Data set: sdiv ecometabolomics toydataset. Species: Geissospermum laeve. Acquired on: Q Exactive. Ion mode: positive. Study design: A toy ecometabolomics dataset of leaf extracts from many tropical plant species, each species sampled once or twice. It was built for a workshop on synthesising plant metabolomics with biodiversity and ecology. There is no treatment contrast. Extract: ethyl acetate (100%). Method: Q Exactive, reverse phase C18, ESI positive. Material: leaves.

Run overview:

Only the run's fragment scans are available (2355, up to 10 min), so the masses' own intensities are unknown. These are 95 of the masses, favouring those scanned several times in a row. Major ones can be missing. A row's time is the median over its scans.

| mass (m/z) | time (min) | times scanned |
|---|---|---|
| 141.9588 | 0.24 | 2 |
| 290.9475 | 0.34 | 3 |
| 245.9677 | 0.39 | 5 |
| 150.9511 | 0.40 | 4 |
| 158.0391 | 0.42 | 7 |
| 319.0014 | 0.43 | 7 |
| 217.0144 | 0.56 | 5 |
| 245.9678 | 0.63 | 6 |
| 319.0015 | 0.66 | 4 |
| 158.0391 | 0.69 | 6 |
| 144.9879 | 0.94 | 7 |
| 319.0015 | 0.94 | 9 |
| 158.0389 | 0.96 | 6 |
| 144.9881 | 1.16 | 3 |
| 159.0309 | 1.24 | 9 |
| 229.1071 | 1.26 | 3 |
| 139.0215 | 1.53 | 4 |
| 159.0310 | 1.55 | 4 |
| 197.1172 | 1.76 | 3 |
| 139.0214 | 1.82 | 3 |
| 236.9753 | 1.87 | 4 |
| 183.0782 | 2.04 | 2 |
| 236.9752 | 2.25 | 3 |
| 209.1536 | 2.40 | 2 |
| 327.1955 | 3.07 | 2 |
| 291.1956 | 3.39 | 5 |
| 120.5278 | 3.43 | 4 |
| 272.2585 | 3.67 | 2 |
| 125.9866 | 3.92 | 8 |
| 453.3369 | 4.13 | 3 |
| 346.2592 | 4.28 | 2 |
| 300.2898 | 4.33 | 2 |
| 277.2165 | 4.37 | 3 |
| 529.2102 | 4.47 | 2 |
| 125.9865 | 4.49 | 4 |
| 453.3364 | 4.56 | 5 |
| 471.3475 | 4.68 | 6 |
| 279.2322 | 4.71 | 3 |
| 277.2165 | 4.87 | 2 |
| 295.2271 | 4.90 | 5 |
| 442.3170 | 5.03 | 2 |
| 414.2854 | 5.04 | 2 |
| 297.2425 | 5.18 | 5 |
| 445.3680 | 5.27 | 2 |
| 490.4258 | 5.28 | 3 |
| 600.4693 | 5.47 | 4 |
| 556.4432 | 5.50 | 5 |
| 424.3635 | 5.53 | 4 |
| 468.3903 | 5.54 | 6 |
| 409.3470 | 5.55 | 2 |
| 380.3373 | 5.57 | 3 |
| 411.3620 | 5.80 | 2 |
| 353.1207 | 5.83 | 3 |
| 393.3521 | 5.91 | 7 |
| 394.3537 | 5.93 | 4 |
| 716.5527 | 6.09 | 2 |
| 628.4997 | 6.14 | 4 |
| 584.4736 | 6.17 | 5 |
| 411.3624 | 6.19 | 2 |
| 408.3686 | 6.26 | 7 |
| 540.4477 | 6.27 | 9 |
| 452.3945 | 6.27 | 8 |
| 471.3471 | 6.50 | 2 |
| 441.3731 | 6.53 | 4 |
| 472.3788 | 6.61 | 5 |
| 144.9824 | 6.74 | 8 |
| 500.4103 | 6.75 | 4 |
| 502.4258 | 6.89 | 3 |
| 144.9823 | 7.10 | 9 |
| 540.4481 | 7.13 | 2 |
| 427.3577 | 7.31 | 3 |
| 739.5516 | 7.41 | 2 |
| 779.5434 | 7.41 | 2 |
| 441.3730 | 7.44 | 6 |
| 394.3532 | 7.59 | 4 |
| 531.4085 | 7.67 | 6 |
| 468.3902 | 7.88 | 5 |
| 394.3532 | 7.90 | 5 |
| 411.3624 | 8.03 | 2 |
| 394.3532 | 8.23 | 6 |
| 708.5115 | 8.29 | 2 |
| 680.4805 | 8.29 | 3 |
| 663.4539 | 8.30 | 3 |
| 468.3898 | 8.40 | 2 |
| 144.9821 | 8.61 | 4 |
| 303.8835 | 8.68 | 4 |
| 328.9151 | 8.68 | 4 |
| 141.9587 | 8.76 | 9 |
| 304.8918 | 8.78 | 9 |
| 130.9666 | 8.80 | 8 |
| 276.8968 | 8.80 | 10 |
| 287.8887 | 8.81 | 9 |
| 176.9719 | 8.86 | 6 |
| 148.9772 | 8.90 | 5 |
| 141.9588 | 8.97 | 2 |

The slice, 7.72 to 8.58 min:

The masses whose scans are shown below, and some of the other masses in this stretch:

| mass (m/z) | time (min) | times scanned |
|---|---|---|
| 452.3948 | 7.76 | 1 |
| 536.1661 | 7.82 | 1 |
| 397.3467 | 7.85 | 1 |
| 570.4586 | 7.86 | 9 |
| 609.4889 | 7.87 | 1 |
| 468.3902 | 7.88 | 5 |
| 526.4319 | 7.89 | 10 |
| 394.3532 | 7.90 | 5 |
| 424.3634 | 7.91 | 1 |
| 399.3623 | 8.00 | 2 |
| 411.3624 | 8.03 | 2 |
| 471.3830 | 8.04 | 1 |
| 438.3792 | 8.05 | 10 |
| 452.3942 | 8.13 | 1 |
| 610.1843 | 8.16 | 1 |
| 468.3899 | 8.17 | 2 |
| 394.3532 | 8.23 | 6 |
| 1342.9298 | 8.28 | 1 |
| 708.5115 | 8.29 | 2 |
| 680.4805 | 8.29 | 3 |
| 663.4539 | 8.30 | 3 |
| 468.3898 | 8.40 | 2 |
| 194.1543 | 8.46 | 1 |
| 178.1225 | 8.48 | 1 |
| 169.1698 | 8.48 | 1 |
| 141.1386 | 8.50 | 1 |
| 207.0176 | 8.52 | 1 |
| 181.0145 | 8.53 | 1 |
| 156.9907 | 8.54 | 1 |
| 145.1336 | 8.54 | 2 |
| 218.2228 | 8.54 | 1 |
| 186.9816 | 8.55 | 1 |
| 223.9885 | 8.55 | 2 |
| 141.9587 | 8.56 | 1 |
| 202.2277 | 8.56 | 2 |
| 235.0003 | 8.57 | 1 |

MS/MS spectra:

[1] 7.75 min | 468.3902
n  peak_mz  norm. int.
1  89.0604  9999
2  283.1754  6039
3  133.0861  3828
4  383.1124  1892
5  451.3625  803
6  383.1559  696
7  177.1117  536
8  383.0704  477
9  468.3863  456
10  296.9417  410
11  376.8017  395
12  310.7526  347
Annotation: Ion C24H54NO7+, likely [M+NH4]+ of C24H50O7; structure open. (p = 0.87). Likely class: Organooxygen compounds.
Annotated peaks:
283.1754 = C12H27O7+
451.3625 = C24H51O7+ loss of NH3
468.3863 = precursor
Candidates for C24H50O7 [M+NH4]+, with the chance of each:
Hexaethylene glycol monododecyl ether, CCCCCCCCCCCCOCCOCCOCCOCCOCCOCCO (0.15)
CCCCCCCCCCC(C)OCCOCCOCCOCCOCCOCCO (in silico) (0.05)
CCCCCCCC(CCCC)OCCOCCOCCOCCOCCOCCO (0.04)
not listed (0.76)

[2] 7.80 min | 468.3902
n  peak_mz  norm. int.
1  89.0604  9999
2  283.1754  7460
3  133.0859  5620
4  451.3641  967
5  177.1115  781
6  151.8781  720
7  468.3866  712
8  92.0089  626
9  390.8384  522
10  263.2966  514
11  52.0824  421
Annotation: Ion C24H54NO7+, likely [M+NH4]+ of C24H50O7; structure open. (p = 0.88). Likely class: Organooxygen compounds.
Annotated peaks:
283.1754 = C12H27O7+
451.3641 = C24H51O7+ loss of NH3
468.3866 = precursor
Candidates for C24H50O7 [M+NH4]+, with the chance of each:
Hexaethylene glycol monododecyl ether, CCCCCCCCCCCCOCCOCCOCCOCCOCCOCCO (0.15)
CCCCCCCCCCC(C)OCCOCCOCCOCCOCCOCCO (in silico) (0.05)
CCCCCCCC(CCCC)OCCOCCOCCOCCOCCOCCO (0.04)
not listed (0.76)

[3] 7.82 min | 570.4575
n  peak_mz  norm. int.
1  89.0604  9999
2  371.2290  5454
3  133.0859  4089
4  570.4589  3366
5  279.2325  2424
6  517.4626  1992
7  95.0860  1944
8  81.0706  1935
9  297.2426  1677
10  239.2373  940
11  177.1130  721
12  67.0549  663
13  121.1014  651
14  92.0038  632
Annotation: Ion C29H64NO9+, likely [M+NH4]+ of C29H60O9; structure open. (p = 0.89). Likely class: Organooxygen compounds. This scan alone may not settle the call.
Annotated peaks:
67.0549 = C5H7+
81.0706 = C6H9+
89.0604 = C4H9O2+
95.0860 = C7H11+
121.1014 = C9H13+
133.0859 = C6H13O3+
177.1130 = C8H17O4+
239.2373 = C16H31O+
279.2325 = C18H31O2+
297.2426 = C18H33O3+
371.2290 = C16H35O9+
570.4589 = precursor
Candidates for C29H60O9 [M+NH4]+, with the chance of each:
CCCCCCCCCCCC(C)OCCOCCOCCOCCOCCOCCOCCOCCO (0.21)
CCCCCCCCCCCCCOCCOCCOCCOCCOCCOCCOCCOCCO (0.11)
CCCCCCCCCCC(CC)OCCOCCOCCOCCOCCOCCOCCOCCO (in silico) (0.03)
CCCCCCC(CCCCCC)OCCOCCOCCOCCOCCOCCOCCOCCO (in silico) (0.03)
not listed (0.62)

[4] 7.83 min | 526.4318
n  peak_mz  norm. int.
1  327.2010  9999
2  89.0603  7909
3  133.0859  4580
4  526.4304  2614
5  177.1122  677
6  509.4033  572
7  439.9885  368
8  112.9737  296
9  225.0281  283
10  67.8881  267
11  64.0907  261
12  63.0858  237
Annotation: Ion C27H60NO8+, likely [M+NH4]+ of C27H56O8; structure open. (p = 0.89). Likely class: Organooxygen compounds.
Annotated peaks:
327.2010 = C14H31O8+
509.4033 = C27H57O8+ loss of NH3
526.4304 = precursor

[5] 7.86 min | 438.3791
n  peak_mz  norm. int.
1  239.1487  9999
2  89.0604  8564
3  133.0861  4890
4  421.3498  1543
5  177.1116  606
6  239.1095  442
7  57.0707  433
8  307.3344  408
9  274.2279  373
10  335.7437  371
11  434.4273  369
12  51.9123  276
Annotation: Ion C23H52NO6+, likely [M+NH4]+ of C23H48O6; structure open. (p = 0.88). Likely class: Organooxygen compounds.
Annotated peaks:
57.0707 = C4H9+
239.1487 = C10H23O6+
Candidates for C23H48O6 [M+NH4]+, with the chance of each:
2-[2-[2-[2-(2-tridecoxyethoxy)ethoxy]ethoxy]ethoxy]ethanol, CCCCCCCCCCCCCOCCOCCOCCOCCOCCO (0.13)
CCCCCCCCCCCC(C)OCCOCCOCCOCCOCCO (in silico) (0.08)
CCCCCCCC(CCCCC)OCCOCCOCCOCCOCCO (0.03)
not listed (0.76)

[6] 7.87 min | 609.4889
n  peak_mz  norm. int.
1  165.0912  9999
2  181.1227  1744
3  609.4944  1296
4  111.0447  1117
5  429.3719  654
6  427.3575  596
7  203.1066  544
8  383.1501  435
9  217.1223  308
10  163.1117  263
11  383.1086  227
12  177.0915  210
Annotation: Composition C40H65O4+; not identified further. (p = 0.92).
Annotated peaks:
111.0447 = C6H7O2+
165.0912 = C10H13O2+
181.1227 = C11H17O2+
203.1066 = C13H15O2+
427.3575 = C29H47O2+
429.3719 = C29H49O2+
609.4944 = precursor

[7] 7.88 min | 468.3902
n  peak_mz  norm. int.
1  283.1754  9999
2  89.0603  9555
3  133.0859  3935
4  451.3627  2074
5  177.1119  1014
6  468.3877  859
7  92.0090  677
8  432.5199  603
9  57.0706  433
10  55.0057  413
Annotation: [M+NH4]+ of C24H50O7; a weak lead is Hexaethylene glycol monododecyl ether, CCCCCCCCCCCCOCCOCCOCCOCCOCCOCCO or something close to it. (p = 0.51). Likely class: Organooxygen compounds.
Annotated peaks:
57.0706 = C4H9+
283.1754 = C12H27O7+
451.3627 = C24H51O7+ loss of NH3
468.3877 = precursor
Candidates for C24H50O7 [M+NH4]+, with the chance of each:
Hexaethylene glycol monododecyl ether, CCCCCCCCCCCCOCCOCCOCCOCCOCCOCCO (0.45)
CCCCCCCCCCC(C)OCCOCCOCCOCCOCCOCCO (in silico) (0.04)
CCCCCCCC(CCCC)OCCOCCOCCOCCOCCOCCO (0.03)
not listed (0.48)

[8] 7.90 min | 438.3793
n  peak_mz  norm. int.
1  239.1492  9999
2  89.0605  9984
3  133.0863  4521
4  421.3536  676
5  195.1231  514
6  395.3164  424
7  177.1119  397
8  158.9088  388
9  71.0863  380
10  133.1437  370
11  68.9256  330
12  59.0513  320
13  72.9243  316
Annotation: Ion C23H52NO6+, likely [M+NH4]+ of C23H48O6; structure open. (p = 0.88). Likely class: Organooxygen compounds.
Annotated peaks:
195.1231 = C8H19O5+
239.1492 = C10H23O6+
421.3536 = C23H49O6+ loss of NH3
Candidates for C23H48O6 [M+NH4]+, with the chance of each:
2-[2-[2-[2-(2-tridecoxyethoxy)ethoxy]ethoxy]ethoxy]ethanol, CCCCCCCCCCCCCOCCOCCOCCOCCOCCO (0.13)
CCCCCCCCCCCC(C)OCCOCCOCCOCCOCCO (in silico) (0.08)
CCCCCCCC(CCCCC)OCCOCCOCCOCCOCCO (0.03)
not listed (0.76)

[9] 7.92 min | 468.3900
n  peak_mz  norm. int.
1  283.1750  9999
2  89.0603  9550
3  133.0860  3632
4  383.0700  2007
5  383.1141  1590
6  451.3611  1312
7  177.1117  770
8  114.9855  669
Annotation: Ion C24H54NO7+, likely [M+NH4]+ of C24H50O7; structure open. (p = 0.82). Likely class: Organooxygen compounds.
Annotated peaks:
283.1750 = C12H27O7+
Candidates for C24H50O7 [M+NH4]+, with the chance of each:
Hexaethylene glycol monododecyl ether, CCCCCCCCCCCCOCCOCCOCCOCCOCCOCCO (0.25)
CCCCCCCCCCC(C)OCCOCCOCCOCCOCCOCCO (in silico) (0.05)
not listed (0.70)

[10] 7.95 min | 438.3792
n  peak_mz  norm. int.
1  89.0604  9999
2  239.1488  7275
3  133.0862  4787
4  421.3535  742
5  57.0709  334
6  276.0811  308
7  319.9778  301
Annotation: Ion C23H52NO6+, likely [M+NH4]+ of C23H48O6; structure open. (p = 0.89). Likely class: Organooxygen compounds.
Annotated peaks:
239.1488 = C10H23O6+
421.3535 = C23H49O6+ loss of NH3
Candidates for C23H48O6 [M+NH4]+, with the chance of each:
2-[2-[2-[2-(2-tridecoxyethoxy)ethoxy]ethoxy]ethoxy]ethanol, CCCCCCCCCCCCCOCCOCCOCCOCCOCCO (0.13)
CCCCCCCCCCCC(C)OCCOCCOCCOCCOCCO (in silico) (0.08)
CCCCCCCC(CCCCC)OCCOCCOCCOCCOCCO (0.03)
not listed (0.76)

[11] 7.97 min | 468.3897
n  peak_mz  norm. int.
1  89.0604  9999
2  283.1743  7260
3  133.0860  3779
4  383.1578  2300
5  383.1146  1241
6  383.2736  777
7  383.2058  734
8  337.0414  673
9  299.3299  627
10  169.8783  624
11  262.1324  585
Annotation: Ion C24H54NO7+, likely [M+NH4]+ of C24H50O7; structure open. (p = 0.74). Likely class: Organooxygen compounds.
Annotated peaks:
283.1743 = C12H27O7+
299.3299 = C20H43O+
Candidates for C24H50O7 [M+NH4]+, with the chance of each:
Hexaethylene glycol monododecyl ether, CCCCCCCCCCCCOCCOCCOCCOCCOCCOCCO (0.14)
CCCCCCCCCCC(C)OCCOCCOCCOCCOCCOCCO (in silico) (0.10)
CC(C)CC(C)CC(CC(C)C)OCCOCCOCCOCCOCCOCCO (0.05)
not listed (0.71)

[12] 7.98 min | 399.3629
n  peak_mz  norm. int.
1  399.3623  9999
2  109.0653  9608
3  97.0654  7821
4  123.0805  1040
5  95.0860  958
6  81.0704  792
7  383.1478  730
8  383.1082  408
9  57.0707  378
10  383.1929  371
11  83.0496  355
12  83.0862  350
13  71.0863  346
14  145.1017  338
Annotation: [M+H]+ of C28H46O; best candidate, uncertain: campest-4-en-3-one, CC(C)C(C)CCC(C)C1CCC2C3CCC4=CC(=O)CCC4(C)C3CCC12C. (p = 0.68). Likely class: Steroids and steroid derivatives.
Annotated peaks:
81.0704 = C6H9+
95.0860 = C7H11+
97.0654 = C6H9O+
109.0653 = C7H9O+
123.0805 = C8H11O+
399.3623 = precursor
Candidates for C28H46O [M+H]+, with the chance of each:
campest-4-en-3-one, CC(C)C(C)CCC(C)C1CCC2C3CCC4=CC(=O)CCC4(C)C3CCC12C (0.68)
CCC(C)CCCC(C)C1CCC2C3CCC4=CC(=O)CCC4(C)C3CCC12C (0.03)
not listed (0.29)

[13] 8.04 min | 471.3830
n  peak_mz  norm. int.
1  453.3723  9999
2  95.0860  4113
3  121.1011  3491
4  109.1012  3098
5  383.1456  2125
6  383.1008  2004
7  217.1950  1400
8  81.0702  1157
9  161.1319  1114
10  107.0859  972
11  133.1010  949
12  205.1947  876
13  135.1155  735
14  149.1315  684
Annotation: Composition C31H51O3+; not identified further. (p = 0.98).
Annotated peaks:
81.0702 = C6H9+
95.0860 = C7H11+
107.0859 = C8H11+
109.1012 = C8H13+
121.1011 = C9H13+
133.1010 = C10H13+
161.1319 = C12H17+
205.1947 = C15H25+
217.1950 = C16H25+
453.3723 = C31H49O2+ loss of H2O
Candidates for C31H50O3 [M+H]+, with the chance of each:
Pisolactone, CC(C)C1CC(C(C)C2CCC3(C)C4=C(CCC23C)C2(C)CCC(O)C(C)(C)C2CC4)OC1=O (0.10)
Astrakurkurone, CC1CCC(C)(C(C)C2CCC3(C)C4=C(CCC23C)C2(C)CCC(O)C(C)(C)C2CC4)OC1=O (0.04)
not listed (0.86)

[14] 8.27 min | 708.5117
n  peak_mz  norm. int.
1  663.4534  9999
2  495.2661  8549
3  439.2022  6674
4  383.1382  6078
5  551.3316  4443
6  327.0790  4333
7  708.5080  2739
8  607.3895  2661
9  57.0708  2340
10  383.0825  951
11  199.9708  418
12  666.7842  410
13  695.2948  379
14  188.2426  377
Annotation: Neutral losses: C2H7N to 663.4534. No confident formula. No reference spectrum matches.

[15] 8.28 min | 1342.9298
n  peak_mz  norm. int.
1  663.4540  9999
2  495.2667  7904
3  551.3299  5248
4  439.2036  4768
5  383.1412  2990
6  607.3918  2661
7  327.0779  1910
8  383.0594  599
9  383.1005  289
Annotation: Composition C84H130NO8P2+; not identified further. This ion alone may not settle the call. Much of the strong signal is not assigned to this ion.

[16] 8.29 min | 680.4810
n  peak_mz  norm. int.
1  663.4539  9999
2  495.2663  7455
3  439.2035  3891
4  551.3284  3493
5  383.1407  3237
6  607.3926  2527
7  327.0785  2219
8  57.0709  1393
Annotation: Likely Tris(2,4-di-tert-butylphenyl)phosphate, CC(C)(C)c1ccc(OP(=O)(Oc2ccc(C(C)(C)C)cc2C(C)(C)C)Oc2ccc(C(C)(C)C)cc2C(C)(C)C)c(C(C)(C)C)c1 (C42H63O4P, [M+NH4]+). (p = 0.84). Likely class: Organic phosphoric acids and derivatives.
Annotated peaks:
57.0709 = C4H9+
327.0785 = C18H16O4P+
383.1407 = C22H24O4P+
439.2035 = C26H32O4P+
495.2663 = C30H40O4P+
551.3284 = C34H48O4P+
607.3926 = C38H56O4P+ loss of C4H11N
663.4539 = C42H64O4P+ loss of NH3
Candidates for C42H63O4P [M+NH4]+, with the chance of each:
Tris(2,4-di-tert-butylphenyl)phosphate, CC(C)(C)c1ccc(OP(=O)(Oc2ccc(C(C)(C)C)cc2C(C)(C)C)Oc2ccc(C(C)(C)C)cc2C(C)(C)C)c(C(C)(C)C)c1 (0.84)
not listed (0.16)

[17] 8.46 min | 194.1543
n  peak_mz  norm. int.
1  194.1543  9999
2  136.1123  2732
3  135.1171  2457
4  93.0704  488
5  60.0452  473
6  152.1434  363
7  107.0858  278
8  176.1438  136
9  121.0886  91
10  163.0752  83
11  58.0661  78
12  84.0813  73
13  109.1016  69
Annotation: Ion C12H20NO+, likely [M+H]+ of C12H19NO; structure open. (p = 0.85).
Annotated peaks:
60.0452 = C2H6NO+
93.0704 = C7H9+
107.0858 = C8H11+ loss of C4H9NO
135.1171 = C10H15+ loss of C2H5NO
136.1123 = C9H14N+ loss of C3H6O
152.1434 = C10H18N+ loss of C2H2O
176.1438 = C12H18N+ loss of H2O
194.1543 = precursor
Candidates for C12H19NO [M+H]+, with the chance of each:
N-(1-adamantyl)acetamide, CC(=O)NC12CC3CC(CC(C3)C1)C2 (0.06)
N-(4,7,7-trimethyl-3-bicyclo[4.1.0]hept-4-enyl)acetamide, CC(=O)NC1CC2C(C=C1C)C2(C)C (0.04)
not listed (0.90)

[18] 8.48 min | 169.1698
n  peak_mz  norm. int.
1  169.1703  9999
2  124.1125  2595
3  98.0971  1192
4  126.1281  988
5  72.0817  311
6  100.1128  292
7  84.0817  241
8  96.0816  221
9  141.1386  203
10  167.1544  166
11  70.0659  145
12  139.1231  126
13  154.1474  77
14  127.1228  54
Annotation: Ion C10H21N2+, likely [M+H]+ of C10H20N2; structure open. (p = 0.89).
Annotated peaks:
70.0659 = C4H8N+ loss of C6H13N
72.0817 = C4H10N+ loss of C6H11N
84.0817 = C5H10N+ loss of C5H11N
96.0816 = C6H10N+ loss of C4H11N
98.0971 = C6H12N+ loss of C4H9N
100.1128 = C6H14N+ loss of C4H7N
124.1125 = C8H14N+ loss of C2H7N
126.1281 = C8H16N+ loss of C2H5N
139.1231 = C8H15N2+ loss of C2H6
141.1386 = C8H17N2+ loss of C2H4
169.1703 = precursor

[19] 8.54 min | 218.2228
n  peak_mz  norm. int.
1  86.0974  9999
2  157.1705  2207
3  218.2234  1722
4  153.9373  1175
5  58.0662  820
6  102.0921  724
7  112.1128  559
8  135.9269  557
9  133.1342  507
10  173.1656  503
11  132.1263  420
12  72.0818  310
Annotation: Ion C11H28N3O+, likely [M+H]+ of C11H27N3O; structure open. (p = 0.91). Likely class: Organonitrogen compounds.
Annotated peaks:
58.0662 = C3H8N+
86.0974 = C5H12N+
102.0921 = C5H12NO+
112.1128 = C7H14N+
133.1342 = C6H17N2O+ loss of C5H11N
157.1705 = C9H21N2+ loss of C2H7NO
173.1656 = C9H21N2O+ loss of C2H7N
218.2234 = precursor

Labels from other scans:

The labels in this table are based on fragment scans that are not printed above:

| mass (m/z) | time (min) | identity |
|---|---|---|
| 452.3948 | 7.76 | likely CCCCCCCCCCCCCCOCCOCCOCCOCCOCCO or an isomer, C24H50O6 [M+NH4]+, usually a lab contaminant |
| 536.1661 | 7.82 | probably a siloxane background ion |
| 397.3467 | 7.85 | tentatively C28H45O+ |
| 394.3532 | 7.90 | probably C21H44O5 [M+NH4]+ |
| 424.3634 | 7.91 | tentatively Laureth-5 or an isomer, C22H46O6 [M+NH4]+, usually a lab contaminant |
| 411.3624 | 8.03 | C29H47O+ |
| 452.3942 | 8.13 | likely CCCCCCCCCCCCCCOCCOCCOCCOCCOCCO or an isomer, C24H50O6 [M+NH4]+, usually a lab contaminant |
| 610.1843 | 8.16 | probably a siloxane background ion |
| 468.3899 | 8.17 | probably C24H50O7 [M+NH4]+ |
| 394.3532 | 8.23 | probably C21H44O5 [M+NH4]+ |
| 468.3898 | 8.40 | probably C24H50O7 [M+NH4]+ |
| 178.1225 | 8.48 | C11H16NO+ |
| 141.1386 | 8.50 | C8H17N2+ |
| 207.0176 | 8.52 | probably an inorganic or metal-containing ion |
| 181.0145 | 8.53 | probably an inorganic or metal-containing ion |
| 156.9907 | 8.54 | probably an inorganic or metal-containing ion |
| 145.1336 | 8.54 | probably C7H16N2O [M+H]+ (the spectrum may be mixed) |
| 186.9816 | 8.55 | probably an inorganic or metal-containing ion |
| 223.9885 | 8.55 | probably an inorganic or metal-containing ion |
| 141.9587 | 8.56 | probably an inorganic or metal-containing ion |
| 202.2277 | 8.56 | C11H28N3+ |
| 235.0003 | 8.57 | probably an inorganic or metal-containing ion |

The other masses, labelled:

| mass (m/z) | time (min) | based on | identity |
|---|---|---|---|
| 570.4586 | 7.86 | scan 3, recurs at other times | probably C29H60O9 [M+NH4]+ (perhaps background, or a peak's tail) |
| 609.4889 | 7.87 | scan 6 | C40H65O4+ |
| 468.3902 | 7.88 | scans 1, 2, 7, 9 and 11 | tentatively Hexaethylene glycol monododecyl ether or an isomer, C24H50O7 [M+NH4]+, usually a lab contaminant |
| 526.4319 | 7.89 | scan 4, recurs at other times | probably C27H56O8 [M+NH4]+ (perhaps background, or a peak's tail) |
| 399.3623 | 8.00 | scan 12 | tentatively campest-4-en-3-one, C28H46O [M+H]+ |
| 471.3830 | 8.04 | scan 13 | C31H51O3+ |
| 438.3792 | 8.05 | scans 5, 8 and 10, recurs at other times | probably C23H48O6 [M+NH4]+ (perhaps background, or a peak's tail) |
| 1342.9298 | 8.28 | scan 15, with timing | probably [2M+NH4]+ of the molecule that gives 680.4805 (likely Tris(2,4-di-tert-butylphenyl)phosphate), usually a lab contaminant |
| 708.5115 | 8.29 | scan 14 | no label |
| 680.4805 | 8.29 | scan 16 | likely Tris(2,4-di-tert-butylphenyl)phosphate, C42H63O4P [M+NH4]+, usually a lab contaminant |
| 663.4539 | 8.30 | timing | probably [M+H]+ of the molecule that gives 680.4805 (likely Tris(2,4-di-tert-butylphenyl)phosphate), usually a lab contaminant |
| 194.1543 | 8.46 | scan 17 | probably C12H19NO [M+H]+ |
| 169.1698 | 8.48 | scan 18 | probably C10H20N2 [M+H]+ |
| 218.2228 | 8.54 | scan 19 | probably C11H27N3O [M+H]+ |

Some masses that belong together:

- At 8.29 min, 3 masses probably come from one molecule, likely Tris(2,4-di-tert-butylphenyl)phosphate (C42H63O4P), usually a lab contaminant: 680.4805 [M+NH4]+, 663.4539 [M+H]+ and 1342.9298 [2M+NH4]+.